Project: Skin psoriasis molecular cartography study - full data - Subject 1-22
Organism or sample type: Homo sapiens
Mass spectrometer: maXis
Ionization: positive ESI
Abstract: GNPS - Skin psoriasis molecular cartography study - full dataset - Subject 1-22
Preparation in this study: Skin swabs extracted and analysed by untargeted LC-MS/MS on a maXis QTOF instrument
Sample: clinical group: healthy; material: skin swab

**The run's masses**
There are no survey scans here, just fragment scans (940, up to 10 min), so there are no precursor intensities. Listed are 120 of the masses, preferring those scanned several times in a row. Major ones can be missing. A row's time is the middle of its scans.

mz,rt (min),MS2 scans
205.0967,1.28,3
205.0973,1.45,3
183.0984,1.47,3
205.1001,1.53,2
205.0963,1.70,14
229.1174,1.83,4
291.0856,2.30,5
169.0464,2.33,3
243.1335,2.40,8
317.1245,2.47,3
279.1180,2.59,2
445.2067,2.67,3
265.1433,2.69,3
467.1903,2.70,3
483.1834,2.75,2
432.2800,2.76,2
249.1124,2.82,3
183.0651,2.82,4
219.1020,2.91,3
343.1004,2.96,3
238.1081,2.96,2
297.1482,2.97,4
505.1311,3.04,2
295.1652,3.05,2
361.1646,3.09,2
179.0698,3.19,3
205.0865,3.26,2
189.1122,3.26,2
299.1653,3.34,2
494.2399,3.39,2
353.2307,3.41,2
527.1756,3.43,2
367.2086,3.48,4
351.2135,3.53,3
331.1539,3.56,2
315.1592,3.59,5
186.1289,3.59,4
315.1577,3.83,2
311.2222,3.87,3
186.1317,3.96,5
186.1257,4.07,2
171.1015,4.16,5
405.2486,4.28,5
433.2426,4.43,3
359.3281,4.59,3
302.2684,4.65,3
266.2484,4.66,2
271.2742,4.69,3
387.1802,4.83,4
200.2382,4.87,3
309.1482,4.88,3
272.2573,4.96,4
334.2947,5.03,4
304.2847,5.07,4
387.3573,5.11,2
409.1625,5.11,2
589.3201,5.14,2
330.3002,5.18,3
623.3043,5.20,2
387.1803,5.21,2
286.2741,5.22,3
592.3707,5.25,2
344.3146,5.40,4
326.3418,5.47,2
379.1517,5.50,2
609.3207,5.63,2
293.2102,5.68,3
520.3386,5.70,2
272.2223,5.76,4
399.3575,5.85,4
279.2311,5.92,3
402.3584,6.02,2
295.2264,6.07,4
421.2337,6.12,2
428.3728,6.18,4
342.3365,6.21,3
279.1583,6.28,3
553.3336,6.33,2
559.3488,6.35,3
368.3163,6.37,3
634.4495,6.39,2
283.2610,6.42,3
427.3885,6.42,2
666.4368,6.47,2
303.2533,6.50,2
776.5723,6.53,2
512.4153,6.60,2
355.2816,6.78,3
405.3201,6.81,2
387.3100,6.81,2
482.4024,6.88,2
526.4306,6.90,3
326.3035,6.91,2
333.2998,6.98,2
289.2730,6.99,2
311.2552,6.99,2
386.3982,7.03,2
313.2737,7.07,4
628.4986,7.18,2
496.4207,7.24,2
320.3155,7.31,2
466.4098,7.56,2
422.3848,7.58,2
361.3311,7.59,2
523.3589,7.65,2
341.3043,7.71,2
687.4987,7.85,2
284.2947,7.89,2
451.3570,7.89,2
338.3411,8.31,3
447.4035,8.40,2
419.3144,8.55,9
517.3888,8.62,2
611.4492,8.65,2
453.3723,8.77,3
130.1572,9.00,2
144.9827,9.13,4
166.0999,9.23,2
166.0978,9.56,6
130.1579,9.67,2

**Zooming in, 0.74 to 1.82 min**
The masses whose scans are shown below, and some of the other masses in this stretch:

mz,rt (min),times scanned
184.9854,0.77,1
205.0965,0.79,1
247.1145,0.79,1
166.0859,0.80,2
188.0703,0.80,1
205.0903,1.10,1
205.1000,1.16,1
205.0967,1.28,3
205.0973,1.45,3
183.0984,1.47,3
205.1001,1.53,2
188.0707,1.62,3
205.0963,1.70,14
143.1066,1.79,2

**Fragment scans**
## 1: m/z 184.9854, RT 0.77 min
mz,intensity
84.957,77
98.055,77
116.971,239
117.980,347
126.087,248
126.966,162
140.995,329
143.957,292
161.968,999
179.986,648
Likely inorganic or metal-containing ion. A better scan would help confirm this. Confidence 0.78.

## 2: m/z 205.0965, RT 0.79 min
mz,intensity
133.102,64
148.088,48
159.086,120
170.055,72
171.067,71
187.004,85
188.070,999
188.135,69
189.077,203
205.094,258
Likely Tryptophan, NC(Cc1c[nH]c2ccccc12)C(=O)O (C11H12N2O2, [M+H]+). Confidence 0.76.
Possible structures for C11H12N2O2 [M+H]+ (probability):
  Tryptophan, NC(Cc1c[nH]c2ccccc12)C(=O)O, p=0.76
  something else, p=0.24
Peak formulas, by exact mass:
  m/z 189.077 C11H11NO2+•
  m/z 188.070 C11H10NO2+ (loss of NH3)
  m/z 133.102 C10H13+ (loss of CN2O2)

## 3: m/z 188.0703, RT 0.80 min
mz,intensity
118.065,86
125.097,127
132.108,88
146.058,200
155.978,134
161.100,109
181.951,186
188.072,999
Elutes with scan 2, and together they fit one molecule, C11H12N2O2, as [M+H]+ there and [M+H-NH3]+ here. So this ion is probably C11H10NO2+.

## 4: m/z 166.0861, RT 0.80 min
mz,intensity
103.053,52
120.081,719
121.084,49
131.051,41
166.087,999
Likely Phenylalanine, NC(Cc1ccccc1)C(=O)O (C9H11NO2, [M+H]+). Confidence 0.83. Class: Carboxylic acids and derivatives. A better scan would help confirm this.
Possible structures for C9H11NO2 [M+H]+ (probability):
  Phenylalanine, NC(Cc1ccccc1)C(=O)O, p=0.83
  something else, p=0.17
Peak formulas, by exact mass:
  m/z 166.087 precursor
  m/z 120.081 C8H10N+ phenylalanine immonium
  m/z 103.053 C8H7+ (loss of CH5NO2)

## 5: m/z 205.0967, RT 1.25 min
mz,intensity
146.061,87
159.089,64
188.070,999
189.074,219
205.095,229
Likely Tryptophan, NC(Cc1c[nH]c2ccccc12)C(=O)O (C11H12N2O2, [M+H]+). A better scan would help confirm this. Confidence 0.71.
Possible structures for C11H12N2O2 [M+H]+ (probability):
  Tryptophan, NC(Cc1c[nH]c2ccccc12)C(=O)O, p=0.71
  something else, p=0.29
Peak formulas, by exact mass:
  m/z 205.095 precursor
  m/z 188.070 C11H10NO2+ (loss of NH3)
  m/z 146.061 C9H8NO+ (loss of C2H5NO)

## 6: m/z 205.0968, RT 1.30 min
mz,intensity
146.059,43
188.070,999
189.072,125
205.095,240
Likely Tryptophan, NC(Cc1c[nH]c2ccccc12)C(=O)O (C11H12N2O2, [M+H]+). Confidence 0.81. Class: Indoles and derivatives.
Possible structures for C11H12N2O2 [M+H]+ (probability):
  Tryptophan, NC(Cc1c[nH]c2ccccc12)C(=O)O, p=0.81
  something else, p=0.19
Peak formulas, by exact mass:
  m/z 205.095 precursor
  m/z 188.070 C11H10NO2+ (loss of NH3)
  m/z 146.059 C9H8NO+ (loss of C2H5NO)

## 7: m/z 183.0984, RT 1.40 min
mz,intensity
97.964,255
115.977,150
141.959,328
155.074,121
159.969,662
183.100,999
Ion formula probably C6H11N6O+. A better scan would help confirm this. Much of the strong signal is not assigned to this ion.

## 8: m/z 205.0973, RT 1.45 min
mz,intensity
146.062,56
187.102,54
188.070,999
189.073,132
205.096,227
C11H13N2O2+; most likely C11H12N2O2 as [M+H]+. No structure assigned. A better scan would help confirm this. Confidence 0.80.
Possible structures for C11H12N2O2 [M+H]+ (probability):
  2-(1H-indol-3-ylmethylamino)acetic acid, O=C(O)CNCc1c[nH]c2ccccc12, p=0.10
  something else, p=0.90
Peak formulas, by exact mass:
  m/z 205.096 precursor
  m/z 188.070 C11H10NO2+ (loss of NH3)

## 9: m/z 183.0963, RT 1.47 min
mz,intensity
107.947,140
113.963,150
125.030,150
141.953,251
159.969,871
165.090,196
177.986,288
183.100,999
Likely inorganic or metal-containing ion. A better scan would help confirm this. Confidence 0.71.

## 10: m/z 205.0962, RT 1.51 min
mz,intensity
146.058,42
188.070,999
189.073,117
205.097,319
C11H13N2O2+; most likely C11H12N2O2 as [M+H]+. No structure assigned. A better scan would help confirm this. Confidence 0.89.
Possible structures for C11H12N2O2 [M+H]+ (probability):
  2-(1H-indol-3-ylmethylamino)acetic acid, O=C(O)CNCc1c[nH]c2ccccc12, p=0.11
  Tryptophan, NC(Cc1c[nH]c2ccccc12)C(=O)O, p=0.10
  Isotryptophan, NC(Cc1cc2ccccc2[nH]1)C(=O)O, p=0.06
  something else, p=0.73
Peak formulas, by exact mass:
  m/z 205.097 precursor
  m/z 188.070 C11H10NO2+ (loss of NH3)

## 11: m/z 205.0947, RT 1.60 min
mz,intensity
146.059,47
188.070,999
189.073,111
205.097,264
Ion formula probably C9H14N2NaO2+. This ion alone may not settle the call.

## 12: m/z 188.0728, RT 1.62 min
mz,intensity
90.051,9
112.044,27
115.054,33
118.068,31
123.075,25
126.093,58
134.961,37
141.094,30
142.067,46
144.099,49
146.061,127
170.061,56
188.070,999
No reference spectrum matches. No formula scored well. Neutral losses: CH2O2 to 142.067.

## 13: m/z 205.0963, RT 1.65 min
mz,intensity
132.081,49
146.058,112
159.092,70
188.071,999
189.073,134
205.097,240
Likely Tryptophan, NC(Cc1c[nH]c2ccccc12)C(=O)O (C11H12N2O2, [M+H]+). Confidence 0.82.
Possible structures for C11H12N2O2 [M+H]+ (probability):
  Tryptophan, NC(Cc1c[nH]c2ccccc12)C(=O)O, p=0.82
  something else, p=0.18
Peak formulas, by exact mass:
  m/z 205.097 precursor
  m/z 188.071 C11H10NO2+ (loss of NH3)
  m/z 159.092 C10H11N2+ tryptophan immonium
  m/z 132.081 C9H10N+ (loss of C2H3NO2)

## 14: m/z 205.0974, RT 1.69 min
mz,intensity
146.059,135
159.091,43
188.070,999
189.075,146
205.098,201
Likely Tryptophan, NC(Cc1c[nH]c2ccccc12)C(=O)O (C11H12N2O2, [M+H]+). Confidence 0.83.
Possible structures for C11H12N2O2 [M+H]+ (probability):
  Tryptophan, NC(Cc1c[nH]c2ccccc12)C(=O)O, p=0.83
  something else, p=0.17
Peak formulas, by exact mass:
  m/z 205.098 precursor
  m/z 188.070 C11H10NO2+ (loss of NH3)
  m/z 159.091 C10H11N2+ tryptophan immonium
  m/z 146.059 C9H8NO+ (loss of C2H5NO)

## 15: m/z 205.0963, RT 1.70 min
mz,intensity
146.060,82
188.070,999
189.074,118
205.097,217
Likely Tryptophan, NC(Cc1c[nH]c2ccccc12)C(=O)O (C11H12N2O2, [M+H]+). Confidence 0.82. Class: Indoles and derivatives.
Possible structures for C11H12N2O2 [M+H]+ (probability):
  Tryptophan, NC(Cc1c[nH]c2ccccc12)C(=O)O, p=0.82
  something else, p=0.18
Peak formulas, by exact mass:
  m/z 205.097 precursor
  m/z 188.070 C11H10NO2+ (loss of NH3)
  m/z 146.060 C9H8NO+ (loss of C2H5NO)

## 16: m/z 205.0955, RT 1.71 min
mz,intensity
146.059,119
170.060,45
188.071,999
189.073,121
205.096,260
Likely Tryptophan, NC(Cc1c[nH]c2ccccc12)C(=O)O (C11H12N2O2, [M+H]+). Confidence 0.83.
Possible structures for C11H12N2O2 [M+H]+ (probability):
  Tryptophan, NC(Cc1c[nH]c2ccccc12)C(=O)O, p=0.83
  something else, p=0.17
Peak formulas, by exact mass:
  m/z 205.096 precursor
  m/z 188.071 C11H10NO2+ (loss of NH3)
  m/z 170.060 C11H8NO+ (loss of H2O + NH3)
  m/z 146.059 C9H8NO+ (loss of C2H5NO)

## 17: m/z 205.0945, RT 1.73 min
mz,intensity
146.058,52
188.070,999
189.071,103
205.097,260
C11H13N2O2+; most likely C11H12N2O2 as [M+H]+. No structure assigned. Confidence 0.82.
Possible structures for C11H12N2O2 [M+H]+ (probability):
  2-(1H-indol-3-ylmethylamino)acetic acid, O=C(O)CNCc1c[nH]c2ccccc12, p=0.13
  Tryptophan, NC(Cc1c[nH]c2ccccc12)C(=O)O, p=0.05
  something else, p=0.82
Peak formulas, by exact mass:
  m/z 205.097 precursor
  m/z 188.070 C11H10NO2+ (loss of NH3)

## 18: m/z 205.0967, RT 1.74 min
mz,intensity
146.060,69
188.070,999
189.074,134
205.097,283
Likely Tryptophan, NC(Cc1c[nH]c2ccccc12)C(=O)O (C11H12N2O2, [M+H]+). Confidence 0.83.
Possible structures for C11H12N2O2 [M+H]+ (probability):
  Tryptophan, NC(Cc1c[nH]c2ccccc12)C(=O)O, p=0.83
  something else, p=0.17
Peak formulas, by exact mass:
  m/z 205.097 precursor
  m/z 188.070 C11H10NO2+ (loss of NH3)
  m/z 146.060 C9H8NO+ (loss of C2H5NO)

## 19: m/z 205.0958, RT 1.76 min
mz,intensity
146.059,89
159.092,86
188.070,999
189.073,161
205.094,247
Likely Tryptophan, NC(Cc1c[nH]c2ccccc12)C(=O)O (C11H12N2O2, [M+H]+). Confidence 0.83. Class: Indoles and derivatives.
Possible structures for C11H12N2O2 [M+H]+ (probability):
  Tryptophan, NC(Cc1c[nH]c2ccccc12)C(=O)O, p=0.83
  something else, p=0.17
Peak formulas, by exact mass:
  m/z 188.070 C11H10NO2+ (loss of NH3)
  m/z 159.092 C10H11N2+ tryptophan immonium

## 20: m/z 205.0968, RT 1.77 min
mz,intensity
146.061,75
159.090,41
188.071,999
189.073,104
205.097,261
Likely Tryptophan, NC(Cc1c[nH]c2ccccc12)C(=O)O (C11H12N2O2, [M+H]+). Confidence 0.78. Class: Indoles and derivatives.
Possible structures for C11H12N2O2 [M+H]+ (probability):
  Tryptophan, NC(Cc1c[nH]c2ccccc12)C(=O)O, p=0.78
  something else, p=0.22
Peak formulas, by exact mass:
  m/z 205.097 precursor
  m/z 188.071 C11H10NO2+ (loss of NH3)
  m/z 159.090 C10H11N2+ tryptophan immonium
  m/z 146.061 C9H8NO+ (loss of C2H5NO)

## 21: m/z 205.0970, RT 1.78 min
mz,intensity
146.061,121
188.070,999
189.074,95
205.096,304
Likely Tryptophan, NC(Cc1c[nH]c2ccccc12)C(=O)O (C11H12N2O2, [M+H]+). Confidence 0.83.
Possible structures for C11H12N2O2 [M+H]+ (probability):
  Tryptophan, NC(Cc1c[nH]c2ccccc12)C(=O)O, p=0.83
  something else, p=0.17
Peak formulas, by exact mass:
  m/z 205.096 precursor
  m/z 188.070 C11H10NO2+ (loss of NH3)

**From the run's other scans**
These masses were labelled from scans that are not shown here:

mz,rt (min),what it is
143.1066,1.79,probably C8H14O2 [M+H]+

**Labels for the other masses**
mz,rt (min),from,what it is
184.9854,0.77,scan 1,probably an inorganic or metal-containing ion
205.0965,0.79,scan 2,"likely Tryptophan, C11H12N2O2 [M+H]+"
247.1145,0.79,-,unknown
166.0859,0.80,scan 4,"likely Phenylalanine, C9H11NO2 [M+H]+"
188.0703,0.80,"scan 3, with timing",probably [M+H-NH3]+ of the molecule that gives 205.0965 (likely Tryptophan)
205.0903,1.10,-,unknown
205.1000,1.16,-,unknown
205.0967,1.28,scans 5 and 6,"likely Tryptophan, C11H12N2O2 [M+H]+"
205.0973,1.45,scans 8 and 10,probably C11H12N2O2 [M+H]+
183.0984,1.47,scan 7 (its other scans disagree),tentatively C6H11N6O+ (the spectrum may be mixed)
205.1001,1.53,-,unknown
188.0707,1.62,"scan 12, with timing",probably [M+H-NH3]+ of the molecule that gives 205.0963 (likely Tryptophan)
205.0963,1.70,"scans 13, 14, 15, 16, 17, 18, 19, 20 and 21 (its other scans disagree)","likely Tryptophan, C11H12N2O2 [M+H]+"

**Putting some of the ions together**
- At 0.79 min, 2 masses probably come from one molecule, likely Tryptophan (C11H12N2O2): 205.0965 [M+H]+ and 188.0703 [M+H-NH3]+.
- At 1.70 min, 2 masses probably come from one molecule, likely Tryptophan (C11H12N2O2): 205.0963 [M+H]+ and 188.0707 [M+H-NH3]+.